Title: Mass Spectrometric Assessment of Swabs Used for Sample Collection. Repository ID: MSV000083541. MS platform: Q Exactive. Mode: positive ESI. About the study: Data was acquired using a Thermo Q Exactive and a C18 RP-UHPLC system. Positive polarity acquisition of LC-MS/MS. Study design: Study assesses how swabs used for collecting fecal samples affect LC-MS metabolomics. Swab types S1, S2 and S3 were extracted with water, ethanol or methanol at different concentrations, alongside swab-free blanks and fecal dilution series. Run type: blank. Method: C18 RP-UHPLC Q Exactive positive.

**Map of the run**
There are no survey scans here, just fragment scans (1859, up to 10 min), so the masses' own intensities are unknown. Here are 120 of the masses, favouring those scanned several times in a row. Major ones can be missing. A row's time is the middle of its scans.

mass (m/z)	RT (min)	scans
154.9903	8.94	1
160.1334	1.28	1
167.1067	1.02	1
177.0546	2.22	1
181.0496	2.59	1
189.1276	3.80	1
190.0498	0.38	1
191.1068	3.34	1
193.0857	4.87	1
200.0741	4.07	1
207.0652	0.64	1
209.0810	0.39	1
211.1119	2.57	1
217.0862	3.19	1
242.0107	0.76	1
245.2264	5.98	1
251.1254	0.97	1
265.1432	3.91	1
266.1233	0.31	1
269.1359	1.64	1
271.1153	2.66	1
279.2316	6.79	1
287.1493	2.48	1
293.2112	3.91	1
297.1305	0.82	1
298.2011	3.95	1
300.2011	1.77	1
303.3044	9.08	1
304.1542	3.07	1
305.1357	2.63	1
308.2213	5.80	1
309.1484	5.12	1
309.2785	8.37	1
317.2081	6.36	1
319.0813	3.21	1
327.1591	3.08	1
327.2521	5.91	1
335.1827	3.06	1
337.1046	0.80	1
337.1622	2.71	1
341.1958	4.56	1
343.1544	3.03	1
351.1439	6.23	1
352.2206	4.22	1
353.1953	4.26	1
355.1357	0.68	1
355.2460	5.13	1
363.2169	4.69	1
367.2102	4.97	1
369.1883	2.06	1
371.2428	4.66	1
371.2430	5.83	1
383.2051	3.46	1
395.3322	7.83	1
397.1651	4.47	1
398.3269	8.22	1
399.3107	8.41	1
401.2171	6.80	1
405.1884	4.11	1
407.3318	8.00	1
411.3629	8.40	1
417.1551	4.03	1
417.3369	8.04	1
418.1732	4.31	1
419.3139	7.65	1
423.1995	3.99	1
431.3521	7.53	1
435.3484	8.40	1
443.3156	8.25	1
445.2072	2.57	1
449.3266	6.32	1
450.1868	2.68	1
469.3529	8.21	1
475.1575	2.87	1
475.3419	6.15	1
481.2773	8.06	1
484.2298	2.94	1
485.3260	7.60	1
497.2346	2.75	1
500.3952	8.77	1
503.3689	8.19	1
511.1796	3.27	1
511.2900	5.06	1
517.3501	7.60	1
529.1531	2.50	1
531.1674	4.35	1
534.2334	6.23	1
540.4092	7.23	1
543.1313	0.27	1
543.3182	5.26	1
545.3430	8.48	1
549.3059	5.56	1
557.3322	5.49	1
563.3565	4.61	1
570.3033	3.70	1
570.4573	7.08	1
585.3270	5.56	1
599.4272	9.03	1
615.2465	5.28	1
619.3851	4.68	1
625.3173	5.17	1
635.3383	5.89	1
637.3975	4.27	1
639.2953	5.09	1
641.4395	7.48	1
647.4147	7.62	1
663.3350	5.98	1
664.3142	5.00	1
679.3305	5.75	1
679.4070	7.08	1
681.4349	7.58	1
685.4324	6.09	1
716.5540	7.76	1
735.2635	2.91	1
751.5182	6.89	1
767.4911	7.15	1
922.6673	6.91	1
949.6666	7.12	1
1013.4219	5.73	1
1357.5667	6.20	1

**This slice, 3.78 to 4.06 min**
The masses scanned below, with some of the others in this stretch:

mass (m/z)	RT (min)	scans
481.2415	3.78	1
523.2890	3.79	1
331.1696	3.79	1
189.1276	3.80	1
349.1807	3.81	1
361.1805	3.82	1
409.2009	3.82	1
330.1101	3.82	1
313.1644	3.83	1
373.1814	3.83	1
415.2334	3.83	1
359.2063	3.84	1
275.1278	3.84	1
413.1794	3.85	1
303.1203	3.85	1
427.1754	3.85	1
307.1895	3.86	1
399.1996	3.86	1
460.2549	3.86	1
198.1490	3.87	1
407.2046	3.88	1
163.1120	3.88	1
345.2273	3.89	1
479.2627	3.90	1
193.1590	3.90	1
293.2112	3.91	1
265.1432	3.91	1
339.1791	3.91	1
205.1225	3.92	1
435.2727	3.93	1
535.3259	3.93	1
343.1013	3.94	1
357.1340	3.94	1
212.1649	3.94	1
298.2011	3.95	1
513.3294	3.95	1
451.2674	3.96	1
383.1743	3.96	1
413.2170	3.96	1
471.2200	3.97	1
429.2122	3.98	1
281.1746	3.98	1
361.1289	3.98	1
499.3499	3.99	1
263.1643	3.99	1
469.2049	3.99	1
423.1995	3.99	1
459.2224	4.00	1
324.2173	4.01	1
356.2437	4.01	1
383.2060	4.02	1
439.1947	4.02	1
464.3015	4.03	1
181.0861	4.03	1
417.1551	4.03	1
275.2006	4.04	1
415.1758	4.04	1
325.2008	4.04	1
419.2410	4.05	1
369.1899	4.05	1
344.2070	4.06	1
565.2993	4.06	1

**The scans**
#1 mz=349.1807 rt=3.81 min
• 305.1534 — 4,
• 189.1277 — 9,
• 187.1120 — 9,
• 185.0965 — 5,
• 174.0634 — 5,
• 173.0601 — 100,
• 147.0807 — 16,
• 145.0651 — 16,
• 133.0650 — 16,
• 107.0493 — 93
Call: Best ion formula, uncertain: C23H25O3+. (p = 0.58).
Assigned peaks:
- 107.0493: C7H7O+
- 133.0650: C9H9O+
- 145.0651: C10H9O+
- 147.0807: C10H11O+
- 173.0601: C11H9O2+
- 185.0965: C13H13O+
- 187.1120: C13H15O+
- 189.1277: C13H17O+
- 305.1534: C21H21O2+

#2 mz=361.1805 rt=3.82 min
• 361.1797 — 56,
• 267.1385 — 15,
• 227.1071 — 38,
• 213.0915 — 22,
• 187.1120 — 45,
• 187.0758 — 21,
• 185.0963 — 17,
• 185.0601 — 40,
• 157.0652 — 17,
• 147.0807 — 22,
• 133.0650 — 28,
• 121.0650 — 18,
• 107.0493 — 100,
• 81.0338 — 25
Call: Precursor ion composition C24H25O3+; no structure assigned.
Assigned peaks:
- 81.0338: C5H5O+
- 107.0493: C7H7O+
- 121.0650: C8H9O+
- 133.0650: C9H9O+
- 147.0807: C10H11O+
- 157.0652: C11H9O+
- 185.0601: C12H9O2+
- 185.0963: C13H13O+
- 187.0758: C12H11O2+
- 187.1120: C13H15O+
- 213.0915: C14H13O2+
- 227.1071: C15H15O2+
- 267.1385: C18H19O2+
- 361.1797: C24H25O3+ precursor

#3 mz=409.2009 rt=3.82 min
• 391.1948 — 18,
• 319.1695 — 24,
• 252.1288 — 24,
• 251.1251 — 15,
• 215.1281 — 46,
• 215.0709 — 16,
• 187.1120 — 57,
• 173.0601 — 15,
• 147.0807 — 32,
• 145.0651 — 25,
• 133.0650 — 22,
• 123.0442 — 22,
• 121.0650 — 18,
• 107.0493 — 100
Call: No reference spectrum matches. Candidate ion formulas, none certain: C25H29O5+, score 0.72. If C25H29O5+: assigned product ions: 319.1695 C22H23O2+, 215.1281 C11H19O4+, 215.0709 C13H11O3+, 187.1120 C13H15O+, 173.0601 C11H9O2+, 147.0807 C10H11O+, 145.0651 C10H9O+, 133.0650 C9H9O+, 123.0442 C7H7O2+, 121.0650 C8H9O+, 107.0493 C7H7O+.

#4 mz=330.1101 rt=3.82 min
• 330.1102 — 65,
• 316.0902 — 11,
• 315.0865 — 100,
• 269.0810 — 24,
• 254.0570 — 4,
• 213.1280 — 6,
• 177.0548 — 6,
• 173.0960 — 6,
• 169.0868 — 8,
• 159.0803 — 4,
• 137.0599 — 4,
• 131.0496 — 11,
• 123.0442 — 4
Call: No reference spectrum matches. Candidate ion formulas, none certain: C14H21NO6P+, score 0.54. If C14H21NO6P+: fragment formulas: 254.0570 C11H13NO4P+, 177.0548 C10H9O3+, 173.0960 C12H13O+, 169.0868 C9H13O3+, 159.0803 C11H11O+, 137.0599 C8H9O2+, 131.0496 C9H7O+, 123.0442 C7H7O2+.

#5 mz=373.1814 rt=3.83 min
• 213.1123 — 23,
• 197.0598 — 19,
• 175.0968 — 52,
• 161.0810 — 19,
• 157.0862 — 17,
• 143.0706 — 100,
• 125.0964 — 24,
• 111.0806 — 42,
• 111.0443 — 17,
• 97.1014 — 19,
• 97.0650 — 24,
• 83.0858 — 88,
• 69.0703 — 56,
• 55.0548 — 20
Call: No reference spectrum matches. No confident formula. Small ions: 157.0862 C8H13O3+, 143.0706 C7H11O3+, 111.0806 C7H11O+, 111.0443 C6H7O2+, 97.1014 C7H13+, 97.0650 C6H9O+, 83.0858 C6H11+, 69.0703 C5H9+, 55.0548 C4H7+.

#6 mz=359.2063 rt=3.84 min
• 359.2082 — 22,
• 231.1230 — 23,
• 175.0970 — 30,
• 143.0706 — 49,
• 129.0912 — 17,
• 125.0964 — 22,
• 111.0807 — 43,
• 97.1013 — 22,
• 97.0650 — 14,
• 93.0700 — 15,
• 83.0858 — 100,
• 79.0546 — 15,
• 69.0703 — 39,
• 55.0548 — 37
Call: Best ion formula, uncertain: C18H31O7+. (p = 0.57).
Candidates for C18H30O7 [M+H]+, with the chance of each:
- 9-[(8-carboxyoctanoyl)oxy]-9-oxononanoic acid, O=C(O)CCCCCCCC(=O)OC(=O)CCCCCCCC(=O)O, p=16%
- other, p=84%
Assigned peaks:
- 55.0548: C4H7+
- 69.0703: C5H9+
- 79.0546: C6H7+
- 83.0858: C6H11+
- 93.0700: C7H9+
- 97.0650: C6H9O+
- 97.1013: C7H13+
- 111.0807: C7H11O+
- 129.0912: C7H13O2+
- 143.0706: C7H11O3+
- 175.0970: C8H15O4+
- 231.1230: C11H19O5+
- 359.2082: C18H31O7+ precursor

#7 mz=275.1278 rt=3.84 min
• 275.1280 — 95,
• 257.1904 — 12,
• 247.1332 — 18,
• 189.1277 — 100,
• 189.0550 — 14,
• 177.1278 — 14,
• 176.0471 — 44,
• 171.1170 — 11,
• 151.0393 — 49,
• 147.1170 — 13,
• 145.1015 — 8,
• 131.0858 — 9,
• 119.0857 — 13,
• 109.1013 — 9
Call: The ion is C16H19O4+. (p = 0.99).
Assigned peaks:
- 109.1013: C8H13+
- 119.0857: C9H11+
- 131.0858: C10H11+
- 145.1015: C11H13+
- 147.1170: C11H15+
- 151.0393: C8H7O3+
- 171.1170: C13H15+
- 176.0471: C10H8O3+•
- 177.1278: C12H17O+
- 189.0550: C11H9O3+
- 189.1277: C13H17O+
- 247.1332: C15H19O3+
- 275.1280: C16H19O4+ precursor

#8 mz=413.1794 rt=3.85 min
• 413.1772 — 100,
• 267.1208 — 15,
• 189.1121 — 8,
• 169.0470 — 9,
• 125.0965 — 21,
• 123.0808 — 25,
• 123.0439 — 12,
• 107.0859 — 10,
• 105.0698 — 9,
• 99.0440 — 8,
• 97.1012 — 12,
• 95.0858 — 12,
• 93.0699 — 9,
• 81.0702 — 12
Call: Ion C18H30NaO9+, likely [M+Na]+ of C18H30O9; structure open. This scan alone may not settle the call. (p = 0.74).
Assigned peaks:
- 81.0702: C6H9+
- 93.0699: C7H9+
- 95.0858: C7H11+
- 97.1012: C7H13+
- 99.0440: C5H7O2+
- 105.0698: C8H9+
- 107.0859: C8H11+
- 123.0439: C7H7O2+
- 123.0808: C8H11O+
- 169.0470: C6H10NaO4+
- 189.1121: C9H17O4+
- 267.1208: C12H20NaO5+
- 413.1772: C18H30NaO9+ precursor

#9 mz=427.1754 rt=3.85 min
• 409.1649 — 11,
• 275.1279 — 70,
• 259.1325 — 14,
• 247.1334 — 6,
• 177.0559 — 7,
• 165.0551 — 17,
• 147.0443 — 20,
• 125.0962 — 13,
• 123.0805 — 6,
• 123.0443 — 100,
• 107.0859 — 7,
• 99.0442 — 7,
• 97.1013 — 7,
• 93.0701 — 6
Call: The ion is C24H27O7+. (p = 0.94).
Assigned peaks:
- 93.0701: C7H9+
- 97.1013: C7H13+
- 99.0442: C5H7O2+
- 107.0859: C8H11+
- 123.0443: C7H7O2+
- 123.0805: C8H11O+
- 147.0443: C9H7O2+
- 165.0551: C9H9O3+
- 247.1334: C15H19O3+
- 259.1325: C16H19O3+
- 275.1279: C16H19O4+
- 409.1649: C24H25O6+

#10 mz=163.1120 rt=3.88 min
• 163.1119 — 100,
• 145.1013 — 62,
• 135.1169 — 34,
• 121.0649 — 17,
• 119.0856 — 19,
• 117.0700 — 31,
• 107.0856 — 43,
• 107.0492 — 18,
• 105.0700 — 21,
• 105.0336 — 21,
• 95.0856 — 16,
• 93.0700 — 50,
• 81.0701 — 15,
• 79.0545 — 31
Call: Level 3: related to the [M+H-2H2O]+ ion of Dihydrojasmonic Acid, CCCCCC1C(=O)CCC1CC(=O)O, with -CH2 (-14.0157 Da). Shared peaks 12, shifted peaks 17. Ion formula C11H15O+. The formula is firmer than the structure.
Assigned peaks:
- 79.0545: C6H7+
- 81.0701: C6H9+
- 93.0700: C7H9+
- 95.0856: C7H11+
- 105.0700: C8H9+
- 107.0492: C7H7O+
- 107.0856: C8H11+
- 117.0700: C9H9+
- 119.0856: C9H11+
- 121.0649: C8H9O+
- 135.1169: C10H15+
- 145.1013: C11H13+
- 163.1119: C11H15O+ precursor

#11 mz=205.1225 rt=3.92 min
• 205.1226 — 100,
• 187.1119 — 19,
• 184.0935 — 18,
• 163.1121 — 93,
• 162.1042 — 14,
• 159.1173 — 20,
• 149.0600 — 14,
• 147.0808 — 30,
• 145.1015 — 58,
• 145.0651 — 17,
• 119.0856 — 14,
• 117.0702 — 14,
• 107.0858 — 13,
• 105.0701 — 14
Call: The ion is C13H17O2+. (p = 1.00).
Assigned peaks:
- 105.0701: C8H9+
- 107.0858: C8H11+
- 117.0702: C9H9+
- 119.0856: C9H11+
- 145.0651: C10H9O+
- 145.1015: C11H13+
- 147.0808: C10H11O+
- 149.0600: C9H9O2+
- 159.1173: C12H15+
- 162.1042: C11H14O+•
- 163.1121: C11H15O+
- 187.1119: C13H15O+
- 205.1226: C13H17O2+ precursor

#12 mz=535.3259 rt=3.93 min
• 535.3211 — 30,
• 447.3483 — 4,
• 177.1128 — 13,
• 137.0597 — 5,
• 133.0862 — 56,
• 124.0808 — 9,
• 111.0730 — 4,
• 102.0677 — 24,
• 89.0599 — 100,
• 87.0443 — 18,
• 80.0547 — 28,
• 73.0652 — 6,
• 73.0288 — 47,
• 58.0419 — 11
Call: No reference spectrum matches. Candidate ion formulas, none certain: C30H47O8+, score 0.57. If C30H47O8+: peaks explained: 447.3483 C28H47O4+, 137.0597 C8H9O2+, 87.0443 C4H7O2+, 73.0652 C4H9O+, 73.0288 C3H5O2+.

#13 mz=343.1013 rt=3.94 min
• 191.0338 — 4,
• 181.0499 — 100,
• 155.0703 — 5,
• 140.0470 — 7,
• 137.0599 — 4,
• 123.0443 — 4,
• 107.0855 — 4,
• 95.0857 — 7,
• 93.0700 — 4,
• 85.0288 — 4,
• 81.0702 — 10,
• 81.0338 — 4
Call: Best ion formula, uncertain: C15H19O9+. (p = 0.61).
Assigned peaks:
- 81.0338: C5H5O+
- 81.0702: C6H9+
- 85.0288: C4H5O2+
- 93.0700: C7H9+
- 95.0857: C7H11+
- 107.0855: C8H11+
- 123.0443: C7H7O2+
- 137.0599: C8H9O2+
- 155.0703: C8H11O3+
- 181.0499: C9H9O4+
- 191.0338: C10H7O4+

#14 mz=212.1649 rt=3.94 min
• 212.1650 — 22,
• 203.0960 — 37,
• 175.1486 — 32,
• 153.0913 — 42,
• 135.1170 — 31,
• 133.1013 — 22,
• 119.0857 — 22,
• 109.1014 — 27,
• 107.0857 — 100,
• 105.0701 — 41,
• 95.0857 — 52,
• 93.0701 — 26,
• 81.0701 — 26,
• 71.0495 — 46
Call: The ion is C12H22NO2+. (p = 0.94).
Assigned peaks:
- 71.0495: C4H7O+
- 81.0701: C6H9+
- 93.0701: C7H9+
- 95.0857: C7H11+
- 105.0701: C8H9+
- 107.0857: C8H11+
- 109.1014: C8H13+
- 119.0857: C9H11+
- 135.1170: C10H15+
- 153.0913: C9H13O2+
- 212.1650: C12H22NO2+ precursor

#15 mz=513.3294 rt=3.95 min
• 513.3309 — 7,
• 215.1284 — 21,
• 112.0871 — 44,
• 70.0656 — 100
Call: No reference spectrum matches. Candidate ion formulas, none certain: C25H45N4O7+, score 0.46. Small ions: 112.0871 C5H10N3+, 70.0656 C4H8N+.

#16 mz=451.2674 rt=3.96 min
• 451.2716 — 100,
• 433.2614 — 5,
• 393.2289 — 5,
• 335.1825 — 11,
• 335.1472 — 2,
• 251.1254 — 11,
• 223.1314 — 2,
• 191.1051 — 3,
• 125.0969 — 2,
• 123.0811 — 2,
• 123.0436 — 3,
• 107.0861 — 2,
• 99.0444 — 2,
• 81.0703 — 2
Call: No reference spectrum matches. No confident formula. Small ions: 123.0811 C8H11O+, 107.0861 C8H11+, 99.0444 C5H7O2+, 81.0703 C6H9+.

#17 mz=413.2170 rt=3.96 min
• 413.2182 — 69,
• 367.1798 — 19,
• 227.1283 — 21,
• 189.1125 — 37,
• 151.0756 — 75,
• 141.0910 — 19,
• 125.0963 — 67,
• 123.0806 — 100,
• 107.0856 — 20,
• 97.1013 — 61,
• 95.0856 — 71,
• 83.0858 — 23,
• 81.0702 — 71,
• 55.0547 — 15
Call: Best ion formula, uncertain: C21H33O8+. Another ion of the same compound would help confirm this. (p = 0.89).
Assigned peaks:
- 55.0547: C4H7+
- 81.0702: C6H9+
- 83.0858: C6H11+
- 95.0856: C7H11+
- 97.1013: C7H13+
- 107.0856: C8H11+
- 123.0806: C8H11O+
- 141.0910: C8H13O2+
- 151.0756: C9H11O2+
- 189.1125: C9H17O4+
- 227.1283: C12H19O4+
- 413.2182: C21H33O8+ precursor

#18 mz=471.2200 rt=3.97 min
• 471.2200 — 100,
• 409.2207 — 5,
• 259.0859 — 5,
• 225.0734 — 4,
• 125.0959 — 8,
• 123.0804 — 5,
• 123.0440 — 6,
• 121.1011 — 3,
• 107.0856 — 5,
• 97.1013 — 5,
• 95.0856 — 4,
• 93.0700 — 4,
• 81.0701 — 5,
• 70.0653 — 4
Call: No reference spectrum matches. No confident formula. Small ions: 107.0856 C8H11+, 97.1013 C7H13+, 95.0856 C7H11+, 93.0700 C7H9+, 81.0701 C6H9+, 70.0653 C4H8N+.

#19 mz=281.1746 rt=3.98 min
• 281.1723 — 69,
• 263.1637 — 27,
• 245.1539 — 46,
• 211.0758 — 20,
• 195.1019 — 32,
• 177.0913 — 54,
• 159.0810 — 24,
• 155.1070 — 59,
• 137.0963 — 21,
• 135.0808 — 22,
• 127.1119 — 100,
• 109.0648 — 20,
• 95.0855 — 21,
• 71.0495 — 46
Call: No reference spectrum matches. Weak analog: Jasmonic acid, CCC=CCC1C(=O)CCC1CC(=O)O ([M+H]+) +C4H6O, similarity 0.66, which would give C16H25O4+. Candidate ion formulas, none certain: C16H25O4+, score 0.87; C10H26N4O3P+, score 0.13. If C16H25O4+: peaks explained: 263.1637 C16H23O3+, 245.1539 C16H21O2+, 195.1019 C11H15O3+, 177.0913 C11H13O2+, 155.1070 C9H15O2+, 137.0963 C9H13O+, 135.0808 C9H11O+, 127.1119 C8H15O+, 109.0648 C7H9O+, 95.0855 C7H11+, 71.0495 C4H7O+. Neutral losses: H2O to 263.1637, 2 H2O to 245.1539.

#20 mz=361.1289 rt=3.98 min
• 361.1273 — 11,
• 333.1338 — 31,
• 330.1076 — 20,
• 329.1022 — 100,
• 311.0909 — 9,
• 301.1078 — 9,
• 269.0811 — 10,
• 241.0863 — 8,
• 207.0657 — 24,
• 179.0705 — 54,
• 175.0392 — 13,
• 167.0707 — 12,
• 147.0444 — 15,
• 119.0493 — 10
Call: Ion C19H21O7+, likely [M+H]+ of C19H20O7; structure open. (p = 0.75).
Assigned peaks:
- 119.0493: C8H7O+
- 147.0444: C9H7O2+
- 167.0707: C9H11O3+
- 175.0392: C10H7O3+
- 179.0705: C10H11O3+
- 207.0657: C11H11O4+
- 241.0863: C15H13O3+
- 269.0811: C16H13O4+
- 301.1078: C17H17O5+
- 311.0909: C18H15O5+
- 329.1022: C18H17O6+
- 333.1338: C18H21O6+
- 361.1273: C19H21O7+ precursor

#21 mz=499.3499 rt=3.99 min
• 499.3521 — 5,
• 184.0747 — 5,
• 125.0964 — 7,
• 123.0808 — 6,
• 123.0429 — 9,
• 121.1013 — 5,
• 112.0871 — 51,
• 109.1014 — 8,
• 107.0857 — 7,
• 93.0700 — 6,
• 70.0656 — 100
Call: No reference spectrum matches. No confident formula. Small ions: 123.0808 C8H11O+, 112.0871 C5H10N3+, 109.1014 C8H13+, 107.0857 C8H11+, 93.0700 C7H9+, 70.0656 C4H8N+.

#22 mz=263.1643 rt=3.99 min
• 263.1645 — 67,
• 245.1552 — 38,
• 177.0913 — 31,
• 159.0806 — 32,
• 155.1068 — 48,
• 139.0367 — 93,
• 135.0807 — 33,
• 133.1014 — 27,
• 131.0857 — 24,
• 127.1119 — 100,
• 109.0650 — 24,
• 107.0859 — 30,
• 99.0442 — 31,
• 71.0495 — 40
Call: The ion is C16H23O3+. (p = 1.00).
Assigned peaks:
- 71.0495: C4H7O+
- 99.0442: C5H7O2+
- 107.0859: C8H11+
- 109.0650: C7H9O+
- 127.1119: C8H15O+
- 131.0857: C10H11+
- 135.0807: C9H11O+
- 155.1068: C9H15O2+
- 159.0806: C11H11O+
- 177.0913: C11H13O2+
- 263.1645: C16H23O3+ precursor

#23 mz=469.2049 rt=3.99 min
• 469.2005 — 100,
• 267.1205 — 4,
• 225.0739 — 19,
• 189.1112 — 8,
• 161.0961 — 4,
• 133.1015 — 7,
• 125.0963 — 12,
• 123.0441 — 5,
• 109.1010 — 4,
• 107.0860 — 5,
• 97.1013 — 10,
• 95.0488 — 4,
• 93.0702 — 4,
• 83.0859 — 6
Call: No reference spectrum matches. No confident formula. Small ions: 123.0441 C7H7O2+, 109.1010 C8H13+, 107.0860 C8H11+, 97.1013 C7H13+, 93.0702 C7H9+, 83.0859 C6H11+.

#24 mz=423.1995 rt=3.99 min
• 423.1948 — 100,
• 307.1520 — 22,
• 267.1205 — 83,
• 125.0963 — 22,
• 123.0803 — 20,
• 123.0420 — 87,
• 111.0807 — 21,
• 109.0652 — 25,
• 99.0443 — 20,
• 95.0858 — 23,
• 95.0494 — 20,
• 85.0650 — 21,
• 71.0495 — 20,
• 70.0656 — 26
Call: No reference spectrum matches. No confident formula. Small ions: 111.0807 C7H11O+, 109.0652 C7H9O+, 99.0443 C5H7O2+, 95.0858 C7H11+, 95.0494 C6H7O+, 85.0650 C5H9O+, 71.0495 C4H7O+, 70.0656 C4H8N+.

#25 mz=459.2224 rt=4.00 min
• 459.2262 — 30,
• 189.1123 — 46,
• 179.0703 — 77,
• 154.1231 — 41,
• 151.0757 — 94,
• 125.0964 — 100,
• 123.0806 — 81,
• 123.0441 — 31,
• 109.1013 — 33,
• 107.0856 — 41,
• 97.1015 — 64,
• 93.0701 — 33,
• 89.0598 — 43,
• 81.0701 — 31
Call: Ion C22H35O10+, likely [M+H]+ of C22H34O10; structure open. (p = 0.82).
Assigned peaks:
- 81.0701: C6H9+
- 89.0598: C4H9O2+
- 93.0701: C7H9+
- 97.1015: C7H13+
- 107.0856: C8H11+
- 109.1013: C8H13+
- 123.0441: C7H7O2+
- 123.0806: C8H11O+
- 151.0757: C9H11O2+
- 179.0703: C10H11O3+
- 189.1123: C9H17O4+
- 459.2262: C22H35O10+ precursor

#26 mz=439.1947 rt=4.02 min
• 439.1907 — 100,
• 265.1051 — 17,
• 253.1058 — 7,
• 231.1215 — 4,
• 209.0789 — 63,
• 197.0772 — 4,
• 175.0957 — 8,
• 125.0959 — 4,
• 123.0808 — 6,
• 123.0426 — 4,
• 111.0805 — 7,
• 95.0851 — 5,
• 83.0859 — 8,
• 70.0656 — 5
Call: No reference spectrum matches. No confident formula. Small ions: 123.0808 C8H11O+, 111.0805 C7H11O+, 95.0851 C7H11+, 83.0859 C6H11+, 70.0656 C4H8N+.

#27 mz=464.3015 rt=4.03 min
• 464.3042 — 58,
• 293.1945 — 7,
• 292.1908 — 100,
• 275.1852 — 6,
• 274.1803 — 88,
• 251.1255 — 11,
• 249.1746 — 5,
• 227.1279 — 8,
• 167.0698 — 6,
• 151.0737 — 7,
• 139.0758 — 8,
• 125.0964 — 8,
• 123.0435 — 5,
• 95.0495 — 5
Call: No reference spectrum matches. Candidate ion formulas, none certain: C26H42NO6+, score 0.75. If C26H42NO6+: peaks explained: 292.1908 C17H26NO3+, 274.1803 C17H24NO2+, 227.1279 C12H19O4+, 167.0698 C9H11O3+, 139.0758 C8H11O2+, 123.0435 C7H7O2+, 95.0495 C6H7O+.

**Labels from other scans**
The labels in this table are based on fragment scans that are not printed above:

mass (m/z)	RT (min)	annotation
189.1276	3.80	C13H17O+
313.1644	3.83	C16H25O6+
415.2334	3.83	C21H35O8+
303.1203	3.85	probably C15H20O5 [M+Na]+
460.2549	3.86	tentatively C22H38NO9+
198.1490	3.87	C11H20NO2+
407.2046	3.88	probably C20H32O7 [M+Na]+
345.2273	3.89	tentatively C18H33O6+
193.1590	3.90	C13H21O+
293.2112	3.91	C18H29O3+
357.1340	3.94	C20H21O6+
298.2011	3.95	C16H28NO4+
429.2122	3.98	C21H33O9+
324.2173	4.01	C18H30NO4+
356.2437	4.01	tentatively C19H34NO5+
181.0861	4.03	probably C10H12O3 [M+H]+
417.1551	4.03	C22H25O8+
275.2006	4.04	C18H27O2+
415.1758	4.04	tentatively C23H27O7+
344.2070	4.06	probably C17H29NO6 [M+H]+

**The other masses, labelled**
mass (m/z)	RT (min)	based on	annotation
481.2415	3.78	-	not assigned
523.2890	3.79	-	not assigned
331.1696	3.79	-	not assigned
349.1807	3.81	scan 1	tentatively C23H25O3+
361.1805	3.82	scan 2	C24H25O3+
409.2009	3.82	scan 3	not assigned
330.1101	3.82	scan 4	not assigned
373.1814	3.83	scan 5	not assigned
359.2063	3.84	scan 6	tentatively C18H31O7+
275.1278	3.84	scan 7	C16H19O4+
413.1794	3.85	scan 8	probably C18H30O9 [M+Na]+
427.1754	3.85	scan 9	C24H27O7+
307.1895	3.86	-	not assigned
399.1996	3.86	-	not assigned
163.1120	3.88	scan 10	C11H15O+
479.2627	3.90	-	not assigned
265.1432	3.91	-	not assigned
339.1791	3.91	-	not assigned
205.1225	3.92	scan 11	C13H17O2+
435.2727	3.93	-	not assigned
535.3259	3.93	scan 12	not assigned
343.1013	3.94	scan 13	tentatively C15H19O9+
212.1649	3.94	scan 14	C12H22NO2+
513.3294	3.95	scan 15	not assigned
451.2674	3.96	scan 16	not assigned
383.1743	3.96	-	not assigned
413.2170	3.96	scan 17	tentatively C21H33O8+
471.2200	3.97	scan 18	not assigned
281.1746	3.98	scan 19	not assigned
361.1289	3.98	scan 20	probably C19H20O7 [M+H]+
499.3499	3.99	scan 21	not assigned
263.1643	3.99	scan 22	C16H23O3+
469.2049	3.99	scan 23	not assigned
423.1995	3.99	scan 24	not assigned
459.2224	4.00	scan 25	probably C22H34O10 [M+H]+
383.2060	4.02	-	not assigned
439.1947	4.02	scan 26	not assigned
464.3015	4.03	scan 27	not assigned
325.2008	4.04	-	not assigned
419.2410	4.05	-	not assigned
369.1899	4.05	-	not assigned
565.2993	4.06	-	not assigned